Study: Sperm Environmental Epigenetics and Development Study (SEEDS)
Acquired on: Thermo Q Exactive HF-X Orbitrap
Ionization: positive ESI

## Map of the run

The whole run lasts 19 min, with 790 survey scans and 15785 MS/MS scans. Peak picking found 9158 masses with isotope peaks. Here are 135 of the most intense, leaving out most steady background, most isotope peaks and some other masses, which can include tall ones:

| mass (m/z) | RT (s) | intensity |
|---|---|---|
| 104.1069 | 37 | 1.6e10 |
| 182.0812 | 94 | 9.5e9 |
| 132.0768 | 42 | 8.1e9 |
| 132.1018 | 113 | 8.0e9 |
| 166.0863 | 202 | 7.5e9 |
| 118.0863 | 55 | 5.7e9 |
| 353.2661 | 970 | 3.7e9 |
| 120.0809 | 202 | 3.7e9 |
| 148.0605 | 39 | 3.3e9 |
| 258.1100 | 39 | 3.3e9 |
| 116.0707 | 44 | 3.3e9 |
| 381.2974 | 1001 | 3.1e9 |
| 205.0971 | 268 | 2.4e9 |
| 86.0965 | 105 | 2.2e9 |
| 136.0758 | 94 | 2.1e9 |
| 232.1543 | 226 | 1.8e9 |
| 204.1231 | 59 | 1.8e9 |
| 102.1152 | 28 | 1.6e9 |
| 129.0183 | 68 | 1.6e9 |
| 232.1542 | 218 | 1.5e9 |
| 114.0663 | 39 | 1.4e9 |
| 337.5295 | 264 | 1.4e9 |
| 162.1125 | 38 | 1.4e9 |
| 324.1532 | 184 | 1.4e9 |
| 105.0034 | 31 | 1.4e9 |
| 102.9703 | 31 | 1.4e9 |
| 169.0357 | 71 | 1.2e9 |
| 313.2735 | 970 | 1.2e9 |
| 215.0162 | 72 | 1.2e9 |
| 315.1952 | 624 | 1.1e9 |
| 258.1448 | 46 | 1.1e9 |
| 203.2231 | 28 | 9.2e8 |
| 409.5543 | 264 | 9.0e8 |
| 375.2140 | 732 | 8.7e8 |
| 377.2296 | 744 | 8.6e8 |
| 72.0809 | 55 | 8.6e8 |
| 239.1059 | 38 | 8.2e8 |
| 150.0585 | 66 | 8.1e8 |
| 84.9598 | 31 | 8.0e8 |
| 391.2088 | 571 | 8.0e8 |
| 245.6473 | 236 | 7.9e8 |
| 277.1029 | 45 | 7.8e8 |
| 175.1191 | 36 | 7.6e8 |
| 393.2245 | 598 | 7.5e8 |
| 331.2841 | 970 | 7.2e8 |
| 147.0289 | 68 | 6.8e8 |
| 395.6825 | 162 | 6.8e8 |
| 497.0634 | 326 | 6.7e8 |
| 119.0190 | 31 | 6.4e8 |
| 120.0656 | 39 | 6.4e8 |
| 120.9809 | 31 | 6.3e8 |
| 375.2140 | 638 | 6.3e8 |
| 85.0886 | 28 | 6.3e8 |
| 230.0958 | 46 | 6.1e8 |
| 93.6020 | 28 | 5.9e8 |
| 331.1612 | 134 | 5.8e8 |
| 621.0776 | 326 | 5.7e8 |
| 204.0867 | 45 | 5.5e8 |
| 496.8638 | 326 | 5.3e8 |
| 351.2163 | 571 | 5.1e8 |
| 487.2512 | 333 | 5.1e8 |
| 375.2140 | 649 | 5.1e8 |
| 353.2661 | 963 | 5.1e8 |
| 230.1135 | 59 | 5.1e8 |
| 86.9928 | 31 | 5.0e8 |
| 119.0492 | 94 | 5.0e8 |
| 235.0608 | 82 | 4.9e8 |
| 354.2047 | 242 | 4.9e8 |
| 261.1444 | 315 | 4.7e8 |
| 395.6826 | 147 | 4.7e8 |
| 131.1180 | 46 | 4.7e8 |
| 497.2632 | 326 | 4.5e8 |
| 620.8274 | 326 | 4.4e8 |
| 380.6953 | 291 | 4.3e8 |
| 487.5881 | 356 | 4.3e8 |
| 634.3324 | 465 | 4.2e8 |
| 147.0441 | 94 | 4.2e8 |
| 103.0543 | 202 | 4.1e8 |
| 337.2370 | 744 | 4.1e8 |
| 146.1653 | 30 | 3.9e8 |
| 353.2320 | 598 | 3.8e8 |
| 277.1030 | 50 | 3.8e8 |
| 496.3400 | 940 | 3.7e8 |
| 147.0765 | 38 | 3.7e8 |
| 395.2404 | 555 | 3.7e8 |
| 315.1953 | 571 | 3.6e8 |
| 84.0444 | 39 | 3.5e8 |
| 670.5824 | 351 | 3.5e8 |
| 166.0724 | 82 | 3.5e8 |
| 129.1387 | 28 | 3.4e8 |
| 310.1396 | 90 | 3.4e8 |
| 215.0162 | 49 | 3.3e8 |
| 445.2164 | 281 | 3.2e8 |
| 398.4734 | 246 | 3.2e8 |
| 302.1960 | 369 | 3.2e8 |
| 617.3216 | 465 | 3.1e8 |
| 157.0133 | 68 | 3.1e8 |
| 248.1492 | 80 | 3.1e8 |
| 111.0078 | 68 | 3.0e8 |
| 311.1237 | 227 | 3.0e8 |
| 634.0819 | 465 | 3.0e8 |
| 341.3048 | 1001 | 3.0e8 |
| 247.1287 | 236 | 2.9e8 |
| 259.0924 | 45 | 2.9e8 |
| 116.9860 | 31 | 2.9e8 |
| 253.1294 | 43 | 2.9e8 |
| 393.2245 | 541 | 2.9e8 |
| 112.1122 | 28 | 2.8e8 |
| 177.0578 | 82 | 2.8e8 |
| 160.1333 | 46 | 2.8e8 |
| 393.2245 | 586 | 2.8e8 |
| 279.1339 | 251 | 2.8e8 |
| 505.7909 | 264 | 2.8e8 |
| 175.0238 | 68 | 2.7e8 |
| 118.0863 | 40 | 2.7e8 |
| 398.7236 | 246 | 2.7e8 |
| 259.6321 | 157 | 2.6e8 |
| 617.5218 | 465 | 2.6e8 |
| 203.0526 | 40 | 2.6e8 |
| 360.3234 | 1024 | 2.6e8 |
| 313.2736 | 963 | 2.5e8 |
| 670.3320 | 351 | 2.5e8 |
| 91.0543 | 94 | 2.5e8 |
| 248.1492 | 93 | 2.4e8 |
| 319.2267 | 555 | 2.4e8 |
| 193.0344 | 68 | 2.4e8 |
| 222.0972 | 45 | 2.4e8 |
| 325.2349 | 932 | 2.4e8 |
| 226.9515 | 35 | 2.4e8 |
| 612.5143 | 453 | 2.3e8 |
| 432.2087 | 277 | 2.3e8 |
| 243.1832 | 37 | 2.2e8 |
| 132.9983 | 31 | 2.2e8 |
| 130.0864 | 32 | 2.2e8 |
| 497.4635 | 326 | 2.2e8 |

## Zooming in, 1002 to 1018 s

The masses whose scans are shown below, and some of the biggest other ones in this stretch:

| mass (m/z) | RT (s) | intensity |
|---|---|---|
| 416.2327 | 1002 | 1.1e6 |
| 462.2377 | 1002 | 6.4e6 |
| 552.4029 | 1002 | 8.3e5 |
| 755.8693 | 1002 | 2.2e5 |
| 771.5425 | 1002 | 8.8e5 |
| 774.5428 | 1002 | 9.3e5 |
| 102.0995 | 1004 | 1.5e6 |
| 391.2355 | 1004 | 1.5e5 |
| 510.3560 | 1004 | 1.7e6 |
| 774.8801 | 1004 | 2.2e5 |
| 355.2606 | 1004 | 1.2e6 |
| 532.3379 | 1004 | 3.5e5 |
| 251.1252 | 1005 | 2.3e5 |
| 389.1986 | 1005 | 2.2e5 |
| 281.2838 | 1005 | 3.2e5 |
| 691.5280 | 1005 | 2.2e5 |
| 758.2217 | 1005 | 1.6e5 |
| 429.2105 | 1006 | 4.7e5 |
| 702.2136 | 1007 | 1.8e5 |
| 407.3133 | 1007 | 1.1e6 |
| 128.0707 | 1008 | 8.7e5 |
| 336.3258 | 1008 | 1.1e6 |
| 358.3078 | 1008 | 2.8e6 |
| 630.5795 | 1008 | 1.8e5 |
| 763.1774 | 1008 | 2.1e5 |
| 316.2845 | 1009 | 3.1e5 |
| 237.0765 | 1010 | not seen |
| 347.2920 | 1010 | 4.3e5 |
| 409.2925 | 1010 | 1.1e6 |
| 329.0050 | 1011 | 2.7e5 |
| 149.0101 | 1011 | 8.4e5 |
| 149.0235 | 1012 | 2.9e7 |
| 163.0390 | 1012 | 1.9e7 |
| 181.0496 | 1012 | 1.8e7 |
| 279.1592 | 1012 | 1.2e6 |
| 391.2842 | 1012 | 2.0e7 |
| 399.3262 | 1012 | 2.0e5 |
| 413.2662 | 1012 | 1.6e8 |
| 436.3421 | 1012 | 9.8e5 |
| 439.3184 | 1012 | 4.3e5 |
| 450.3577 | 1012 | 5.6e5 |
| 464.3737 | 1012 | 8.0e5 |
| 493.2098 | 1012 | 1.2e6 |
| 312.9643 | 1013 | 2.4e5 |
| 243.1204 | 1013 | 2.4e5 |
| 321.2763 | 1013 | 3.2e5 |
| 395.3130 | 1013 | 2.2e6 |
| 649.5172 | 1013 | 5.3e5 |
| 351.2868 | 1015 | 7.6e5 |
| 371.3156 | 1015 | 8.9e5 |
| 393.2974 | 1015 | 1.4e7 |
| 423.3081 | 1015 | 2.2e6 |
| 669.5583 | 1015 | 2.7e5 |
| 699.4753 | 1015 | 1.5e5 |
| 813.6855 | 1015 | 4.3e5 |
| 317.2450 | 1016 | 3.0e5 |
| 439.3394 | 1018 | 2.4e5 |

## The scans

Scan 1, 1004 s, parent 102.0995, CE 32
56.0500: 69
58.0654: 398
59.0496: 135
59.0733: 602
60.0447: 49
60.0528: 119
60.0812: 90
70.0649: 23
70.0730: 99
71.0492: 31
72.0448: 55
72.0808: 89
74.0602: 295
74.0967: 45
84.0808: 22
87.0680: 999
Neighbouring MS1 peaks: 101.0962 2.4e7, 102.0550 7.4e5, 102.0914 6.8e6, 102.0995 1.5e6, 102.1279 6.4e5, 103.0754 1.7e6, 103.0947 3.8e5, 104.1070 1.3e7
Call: Unknown. The spectrum may be mixed.

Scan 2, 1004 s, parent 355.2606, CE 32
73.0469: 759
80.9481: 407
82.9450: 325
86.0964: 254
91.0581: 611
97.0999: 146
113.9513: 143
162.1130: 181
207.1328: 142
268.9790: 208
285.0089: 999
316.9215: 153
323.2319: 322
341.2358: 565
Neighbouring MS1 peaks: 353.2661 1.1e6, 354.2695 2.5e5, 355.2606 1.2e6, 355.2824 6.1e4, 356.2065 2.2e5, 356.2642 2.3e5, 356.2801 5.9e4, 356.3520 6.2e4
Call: Likely siloxane background ion.

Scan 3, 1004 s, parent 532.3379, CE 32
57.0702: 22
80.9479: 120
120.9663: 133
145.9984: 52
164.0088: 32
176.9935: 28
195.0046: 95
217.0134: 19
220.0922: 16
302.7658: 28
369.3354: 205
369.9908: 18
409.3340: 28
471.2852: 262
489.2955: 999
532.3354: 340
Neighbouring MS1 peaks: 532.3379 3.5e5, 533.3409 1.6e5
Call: Assigned ions: 489.2955 C23H47NaO7P+, 471.2852 C23H45NaO6P+, 369.3354 C23H45O3+, 145.9984 C2H6NNaO3P+. Tentatively the lipid LPE 20:0 (C25H52NO7P, [M+Na]+).

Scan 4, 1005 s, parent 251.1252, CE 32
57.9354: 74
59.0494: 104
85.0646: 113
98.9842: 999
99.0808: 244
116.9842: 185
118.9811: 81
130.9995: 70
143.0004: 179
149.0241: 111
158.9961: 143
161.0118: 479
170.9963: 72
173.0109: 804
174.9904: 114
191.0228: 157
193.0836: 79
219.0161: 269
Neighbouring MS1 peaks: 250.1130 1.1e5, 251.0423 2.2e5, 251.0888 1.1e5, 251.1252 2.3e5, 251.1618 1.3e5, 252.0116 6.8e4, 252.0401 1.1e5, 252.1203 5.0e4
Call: Low-mass fragments fit 99.0808 C6H11O+, 85.0646 C5H9O+, 59.0494 C3H7O+. The spectrum may be mixed.

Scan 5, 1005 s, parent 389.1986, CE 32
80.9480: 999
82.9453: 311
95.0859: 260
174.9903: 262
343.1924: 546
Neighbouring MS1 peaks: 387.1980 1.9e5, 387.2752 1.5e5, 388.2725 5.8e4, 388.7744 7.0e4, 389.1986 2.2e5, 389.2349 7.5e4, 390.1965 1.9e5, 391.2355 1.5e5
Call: Likely metal adduct ion. This scan alone may not settle the call.

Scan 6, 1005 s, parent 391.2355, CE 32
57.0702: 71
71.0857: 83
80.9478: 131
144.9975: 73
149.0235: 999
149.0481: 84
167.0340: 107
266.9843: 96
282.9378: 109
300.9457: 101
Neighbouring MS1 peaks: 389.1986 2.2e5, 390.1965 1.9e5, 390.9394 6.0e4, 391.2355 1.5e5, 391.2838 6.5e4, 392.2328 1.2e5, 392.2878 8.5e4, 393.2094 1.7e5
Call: Low-mass fragments fit 71.0857 C5H11+, 57.0702 C4H9+.

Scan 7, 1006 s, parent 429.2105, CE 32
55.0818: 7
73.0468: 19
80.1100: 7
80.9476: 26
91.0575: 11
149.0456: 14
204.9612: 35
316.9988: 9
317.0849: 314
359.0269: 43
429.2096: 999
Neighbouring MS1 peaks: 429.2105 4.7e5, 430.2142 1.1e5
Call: C20H38NaO4S2+; most likely C20H38O4S2 as [M+Na]+. No structure assigned.
Structure candidates for C20H38O4S2 [M+Na]+, most likely first:
- CCCCC(CC)COC(=O)CSSCC(=O)OCC(CC)CCCC (13%)
- CC(C)CCCCCOC(=O)CSSCC(=O)OCCCCCC(C)C (7%)
- dioctyl 2,3-bis(sulfanyl)butanedioate, CCCCCCCCOC(=O)C(S)C(S)C(=O)OCCCCCCCC (5%)
- CC(C)CC(C)CCOC(=O)CSSCC(=O)OCCC(C)CC(C)C (5%)
- CCCCC(CC)COC(=O)C(S)C(S)C(=O)OCC(CC)CCCC (in silico) (3%)
- other (67%)

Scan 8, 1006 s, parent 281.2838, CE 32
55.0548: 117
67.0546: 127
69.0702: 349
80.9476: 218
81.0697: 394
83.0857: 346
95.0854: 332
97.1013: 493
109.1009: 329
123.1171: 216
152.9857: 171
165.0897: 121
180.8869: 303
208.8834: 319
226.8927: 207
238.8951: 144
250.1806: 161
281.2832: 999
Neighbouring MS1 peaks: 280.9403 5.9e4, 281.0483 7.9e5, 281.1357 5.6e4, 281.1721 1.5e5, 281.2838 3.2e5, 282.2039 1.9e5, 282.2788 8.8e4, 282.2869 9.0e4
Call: Tentative composition C19H37O+. The spectrum may be mixed.

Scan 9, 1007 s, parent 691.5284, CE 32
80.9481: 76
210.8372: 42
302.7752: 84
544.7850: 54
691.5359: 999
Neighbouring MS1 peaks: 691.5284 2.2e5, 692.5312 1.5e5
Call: Likely inorganic or metal-containing ion.

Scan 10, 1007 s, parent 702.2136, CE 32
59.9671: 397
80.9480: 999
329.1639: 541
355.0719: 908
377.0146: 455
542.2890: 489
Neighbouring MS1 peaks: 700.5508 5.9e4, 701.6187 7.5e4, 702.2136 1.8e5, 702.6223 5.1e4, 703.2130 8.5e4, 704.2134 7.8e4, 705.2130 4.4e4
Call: Likely siloxane background ion. This scan alone may not settle the call.

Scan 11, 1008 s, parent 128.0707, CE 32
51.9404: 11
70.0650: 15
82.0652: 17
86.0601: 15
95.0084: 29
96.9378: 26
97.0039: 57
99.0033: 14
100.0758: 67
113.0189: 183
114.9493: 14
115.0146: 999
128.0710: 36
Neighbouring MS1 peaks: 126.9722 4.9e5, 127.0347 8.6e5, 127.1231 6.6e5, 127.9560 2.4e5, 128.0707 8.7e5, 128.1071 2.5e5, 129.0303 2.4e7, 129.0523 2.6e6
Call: Tentative composition C6H10NO2+. The call may need more than this one scan. Much of the strong signal is not assigned to this ion. The spectrum may be mixed.

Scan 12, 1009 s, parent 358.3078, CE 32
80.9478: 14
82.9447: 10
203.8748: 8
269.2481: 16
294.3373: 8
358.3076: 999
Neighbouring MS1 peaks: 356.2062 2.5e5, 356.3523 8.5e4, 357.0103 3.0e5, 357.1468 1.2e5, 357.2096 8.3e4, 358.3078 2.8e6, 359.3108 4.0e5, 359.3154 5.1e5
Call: Ion formula C22H41NNaO+; adduct and structure open. This ion alone may not settle the call.

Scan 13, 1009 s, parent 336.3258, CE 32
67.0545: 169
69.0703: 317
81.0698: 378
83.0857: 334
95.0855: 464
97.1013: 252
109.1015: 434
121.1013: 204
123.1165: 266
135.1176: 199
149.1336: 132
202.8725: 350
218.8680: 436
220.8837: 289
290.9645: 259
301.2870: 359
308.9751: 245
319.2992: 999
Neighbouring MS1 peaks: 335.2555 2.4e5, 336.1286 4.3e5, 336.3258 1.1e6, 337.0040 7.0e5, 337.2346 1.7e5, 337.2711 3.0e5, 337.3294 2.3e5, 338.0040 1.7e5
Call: Precursor loses NH3 to 319.2992. Low-mass fragments fit 109.1015 C8H13+, 95.0855 C7H11+, 83.0857 C6H11+, 81.0698 C6H9+, 69.0703 C5H9+. The spectrum may be mixed.

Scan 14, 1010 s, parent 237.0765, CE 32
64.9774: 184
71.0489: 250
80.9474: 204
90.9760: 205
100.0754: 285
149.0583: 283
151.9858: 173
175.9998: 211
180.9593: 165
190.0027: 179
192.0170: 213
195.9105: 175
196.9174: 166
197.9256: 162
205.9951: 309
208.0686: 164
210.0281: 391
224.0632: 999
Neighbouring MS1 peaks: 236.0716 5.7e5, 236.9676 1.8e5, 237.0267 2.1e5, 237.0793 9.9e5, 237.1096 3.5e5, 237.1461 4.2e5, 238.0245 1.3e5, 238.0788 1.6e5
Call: Low-mass fragments fit 100.0754 C5H10NO+, 71.0489 C4H7O+. The spectrum may be mixed.

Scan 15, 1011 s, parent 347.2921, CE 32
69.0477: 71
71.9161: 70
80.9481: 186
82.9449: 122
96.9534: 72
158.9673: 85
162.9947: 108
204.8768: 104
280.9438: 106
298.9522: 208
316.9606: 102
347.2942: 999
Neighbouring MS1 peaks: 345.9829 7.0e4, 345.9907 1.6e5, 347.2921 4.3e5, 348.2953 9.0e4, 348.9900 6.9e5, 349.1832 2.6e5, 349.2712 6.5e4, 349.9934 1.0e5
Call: Ion formula C21H40NaO2+; adduct and structure open. This ion alone may not settle the call.

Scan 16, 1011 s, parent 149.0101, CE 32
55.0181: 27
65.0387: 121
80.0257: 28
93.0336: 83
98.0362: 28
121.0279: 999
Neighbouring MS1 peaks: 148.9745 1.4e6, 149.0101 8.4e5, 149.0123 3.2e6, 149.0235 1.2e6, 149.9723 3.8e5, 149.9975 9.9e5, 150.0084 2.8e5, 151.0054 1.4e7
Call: Unassigned. The spectrum may be mixed.

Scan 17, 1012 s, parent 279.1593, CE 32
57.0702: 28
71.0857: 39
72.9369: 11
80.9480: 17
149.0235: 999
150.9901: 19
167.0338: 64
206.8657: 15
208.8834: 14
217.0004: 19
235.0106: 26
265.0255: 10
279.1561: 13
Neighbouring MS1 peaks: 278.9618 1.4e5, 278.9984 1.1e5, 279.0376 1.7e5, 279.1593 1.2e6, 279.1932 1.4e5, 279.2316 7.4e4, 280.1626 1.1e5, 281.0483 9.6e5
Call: Tentatively MEHP, CCCCC(CC)COC(=O)c1ccccc1C(=O)O or a related isomer (C16H22O4, [M+H]+). Class: Benzene and substituted derivatives.
Structure candidates for C16H22O4 [M+H]+, most likely first:
- MEHP, CCCCC(CC)COC(=O)c1ccccc1C(=O)O (45%)
- Octyl hydrogen phthalate, CCCCCCCCOC(=O)c1ccccc1C(=O)O (4%)
- other (51%)

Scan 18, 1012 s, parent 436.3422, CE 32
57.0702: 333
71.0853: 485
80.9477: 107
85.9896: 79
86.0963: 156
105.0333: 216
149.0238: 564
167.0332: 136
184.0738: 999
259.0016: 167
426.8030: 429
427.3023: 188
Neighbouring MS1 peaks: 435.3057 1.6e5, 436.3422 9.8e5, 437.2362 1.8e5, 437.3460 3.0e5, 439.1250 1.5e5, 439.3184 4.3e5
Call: Low-mass fragments fit 86.0963 C5H12N+, 71.0853 C5H11+, 57.0702 C4H9+.

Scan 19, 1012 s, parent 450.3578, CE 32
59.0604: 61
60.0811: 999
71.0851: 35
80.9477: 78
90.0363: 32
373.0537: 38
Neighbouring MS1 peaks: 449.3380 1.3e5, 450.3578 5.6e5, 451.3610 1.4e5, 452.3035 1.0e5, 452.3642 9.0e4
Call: Tentative composition C27H48NO4+. This scan alone may not settle the call.

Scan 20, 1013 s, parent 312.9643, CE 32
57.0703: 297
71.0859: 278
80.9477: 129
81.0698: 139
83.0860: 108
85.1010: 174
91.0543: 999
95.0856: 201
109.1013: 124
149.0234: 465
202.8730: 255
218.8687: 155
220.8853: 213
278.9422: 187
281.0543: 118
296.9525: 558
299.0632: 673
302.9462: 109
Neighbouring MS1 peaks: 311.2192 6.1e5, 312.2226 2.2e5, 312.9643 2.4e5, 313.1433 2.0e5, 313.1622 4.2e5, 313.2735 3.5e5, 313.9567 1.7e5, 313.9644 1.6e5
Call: Low-mass fragments fit 95.0856 C7H11+, 91.0543 C7H7+, 85.1010 C6H13+, 71.0859 C5H11+, 57.0703 C4H9+. Commonly read as 91.0543 (benzyl or tropylium), though other structures fit. The spectrum may be mixed.

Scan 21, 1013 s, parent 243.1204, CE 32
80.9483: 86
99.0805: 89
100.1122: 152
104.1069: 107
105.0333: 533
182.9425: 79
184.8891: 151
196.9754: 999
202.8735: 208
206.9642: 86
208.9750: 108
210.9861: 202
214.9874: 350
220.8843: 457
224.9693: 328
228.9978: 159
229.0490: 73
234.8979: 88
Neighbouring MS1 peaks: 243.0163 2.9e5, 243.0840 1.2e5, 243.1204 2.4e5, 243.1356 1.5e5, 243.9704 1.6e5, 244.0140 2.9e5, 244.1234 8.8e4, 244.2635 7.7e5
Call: Low-mass fragments fit 104.1069 C5H14NO+, 100.1122 C6H14N+, 99.0805 C6H11O+. The spectrum may be mixed.

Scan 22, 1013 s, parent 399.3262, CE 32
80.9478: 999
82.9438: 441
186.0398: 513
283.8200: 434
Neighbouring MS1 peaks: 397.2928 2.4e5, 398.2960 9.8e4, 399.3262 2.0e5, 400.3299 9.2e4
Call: Tentative composition C27H43O2+. This scan alone may not settle the call.

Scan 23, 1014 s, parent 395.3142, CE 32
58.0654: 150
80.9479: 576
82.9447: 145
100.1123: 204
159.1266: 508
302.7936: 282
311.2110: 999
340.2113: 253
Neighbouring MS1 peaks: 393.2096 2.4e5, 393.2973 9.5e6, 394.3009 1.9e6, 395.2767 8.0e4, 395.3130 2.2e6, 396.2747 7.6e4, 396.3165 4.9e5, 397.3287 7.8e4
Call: Low-mass fragments fit 100.1123 C6H14N+, 58.0654 C3H8N+.

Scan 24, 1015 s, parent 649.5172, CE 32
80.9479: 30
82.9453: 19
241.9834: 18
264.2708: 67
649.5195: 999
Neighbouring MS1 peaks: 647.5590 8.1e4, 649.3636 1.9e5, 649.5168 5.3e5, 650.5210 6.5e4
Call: Likely inorganic or metal-containing ion.

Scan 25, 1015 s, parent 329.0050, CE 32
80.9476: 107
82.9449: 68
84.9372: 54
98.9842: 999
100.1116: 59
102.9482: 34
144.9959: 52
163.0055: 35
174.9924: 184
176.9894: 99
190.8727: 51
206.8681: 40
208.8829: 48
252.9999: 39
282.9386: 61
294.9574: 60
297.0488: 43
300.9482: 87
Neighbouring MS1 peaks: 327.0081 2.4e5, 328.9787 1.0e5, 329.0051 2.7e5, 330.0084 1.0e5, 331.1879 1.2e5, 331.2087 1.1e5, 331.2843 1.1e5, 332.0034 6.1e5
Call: Likely inorganic or metal-containing ion.

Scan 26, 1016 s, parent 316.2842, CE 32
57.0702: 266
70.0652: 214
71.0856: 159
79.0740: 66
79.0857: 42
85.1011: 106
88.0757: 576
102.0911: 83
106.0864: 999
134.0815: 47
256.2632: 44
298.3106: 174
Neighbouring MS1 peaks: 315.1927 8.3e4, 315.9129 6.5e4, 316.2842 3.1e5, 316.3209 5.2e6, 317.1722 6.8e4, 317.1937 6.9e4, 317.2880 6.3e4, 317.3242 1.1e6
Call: C18H38NO3+; most likely C18H37NO3 as [M+H]+. No structure assigned. The spectrum may be mixed.
Structure candidates for C18H37NO3 [M+H]+, most likely first:
- N,N-bis(2-hydroxyethyl)tetradecanamide, CCCCCCCCCCCCCC(=O)N(CCO)CCO (25%)
- other (75%)

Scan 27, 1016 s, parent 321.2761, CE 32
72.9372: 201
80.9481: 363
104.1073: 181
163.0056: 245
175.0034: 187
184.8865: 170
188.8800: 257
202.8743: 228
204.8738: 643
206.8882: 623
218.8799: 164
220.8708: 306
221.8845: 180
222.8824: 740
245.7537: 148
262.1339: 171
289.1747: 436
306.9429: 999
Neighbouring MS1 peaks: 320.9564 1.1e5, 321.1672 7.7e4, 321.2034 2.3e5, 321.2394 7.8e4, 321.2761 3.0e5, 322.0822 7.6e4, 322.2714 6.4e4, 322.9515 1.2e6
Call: Ion formula C19H38NaO2+; adduct and structure open. This ion alone may not settle the call. The spectrum may be mixed.

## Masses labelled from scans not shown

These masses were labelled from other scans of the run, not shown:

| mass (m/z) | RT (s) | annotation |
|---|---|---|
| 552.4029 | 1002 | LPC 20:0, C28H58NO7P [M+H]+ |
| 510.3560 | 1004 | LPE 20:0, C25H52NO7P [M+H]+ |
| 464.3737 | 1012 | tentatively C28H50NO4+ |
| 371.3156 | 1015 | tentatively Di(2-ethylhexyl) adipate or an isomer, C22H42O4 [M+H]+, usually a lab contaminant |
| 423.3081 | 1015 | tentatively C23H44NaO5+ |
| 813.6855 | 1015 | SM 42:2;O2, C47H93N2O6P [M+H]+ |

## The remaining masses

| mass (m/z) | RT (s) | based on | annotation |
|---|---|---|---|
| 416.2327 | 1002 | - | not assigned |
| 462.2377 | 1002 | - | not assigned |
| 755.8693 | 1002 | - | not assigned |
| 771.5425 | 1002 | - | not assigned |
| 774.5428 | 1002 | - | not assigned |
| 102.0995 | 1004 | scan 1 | not assigned |
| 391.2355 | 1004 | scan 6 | not assigned |
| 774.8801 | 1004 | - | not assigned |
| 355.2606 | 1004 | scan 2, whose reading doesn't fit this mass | not assigned |
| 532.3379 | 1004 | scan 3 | tentatively LPE 20:0, C25H52NO7P [M+Na]+ |
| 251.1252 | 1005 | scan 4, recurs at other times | not assigned (perhaps background, or a peak's tail) |
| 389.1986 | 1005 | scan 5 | probably a metal adduct ion |
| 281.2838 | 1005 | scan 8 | tentatively C19H37O+ (the spectrum may be mixed) |
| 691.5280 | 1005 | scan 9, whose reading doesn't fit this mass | not assigned |
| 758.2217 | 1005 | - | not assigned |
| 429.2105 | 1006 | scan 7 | probably C20H38O4S2 [M+Na]+ |
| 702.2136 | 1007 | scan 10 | probably a siloxane background ion |
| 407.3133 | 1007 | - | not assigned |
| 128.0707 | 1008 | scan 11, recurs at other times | tentatively C6H10NO2+ (the spectrum may be mixed) (perhaps background, or a peak's tail) |
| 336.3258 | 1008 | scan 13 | not assigned |
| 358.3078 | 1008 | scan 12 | probably C22H41NNaO+ |
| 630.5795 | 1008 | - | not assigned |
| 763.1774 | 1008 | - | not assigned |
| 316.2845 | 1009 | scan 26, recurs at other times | probably C18H37NO3 [M+H]+ (the spectrum may be mixed) (perhaps background, or a peak's tail) |
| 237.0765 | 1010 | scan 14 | not assigned |
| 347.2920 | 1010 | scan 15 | probably C21H40NaO2+ |
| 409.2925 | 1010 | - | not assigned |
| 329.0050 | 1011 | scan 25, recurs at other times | probably an inorganic or metal-containing ion (perhaps background, or a peak's tail) |
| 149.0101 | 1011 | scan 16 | not assigned |
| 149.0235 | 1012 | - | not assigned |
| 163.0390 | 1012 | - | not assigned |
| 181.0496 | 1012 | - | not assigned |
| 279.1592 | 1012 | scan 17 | tentatively MEHP or an isomer, C16H22O4 [M+H]+, usually a lab contaminant |
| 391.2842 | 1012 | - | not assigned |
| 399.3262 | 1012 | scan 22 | tentatively C27H43O2+ |
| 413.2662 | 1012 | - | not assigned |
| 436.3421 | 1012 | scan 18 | not assigned |
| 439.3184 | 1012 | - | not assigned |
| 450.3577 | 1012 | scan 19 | tentatively C27H48NO4+ |
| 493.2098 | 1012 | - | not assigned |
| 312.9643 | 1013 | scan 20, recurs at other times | not assigned (perhaps background, or a peak's tail) |
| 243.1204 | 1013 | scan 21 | not assigned |
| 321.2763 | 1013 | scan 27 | probably C19H38NaO2+ (the spectrum may be mixed) |
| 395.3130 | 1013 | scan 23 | not assigned |
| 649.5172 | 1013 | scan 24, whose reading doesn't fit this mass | not assigned |
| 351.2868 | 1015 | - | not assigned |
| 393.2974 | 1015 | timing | probably [M+Na]+ of the molecule that gives 371.3156 (tentatively Di(2-ethylhexyl) adipate or an isomer), usually a lab contaminant |
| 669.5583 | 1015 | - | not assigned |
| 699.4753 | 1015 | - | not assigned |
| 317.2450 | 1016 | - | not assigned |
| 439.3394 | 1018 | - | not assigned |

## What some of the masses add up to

- At 1015 s, 2 masses probably come from one molecule, tentatively Di(2-ethylhexyl) adipate or an isomer (C22H42O4), usually a lab contaminant: 371.3156 [M+H]+ and 393.2974 [M+Na]+.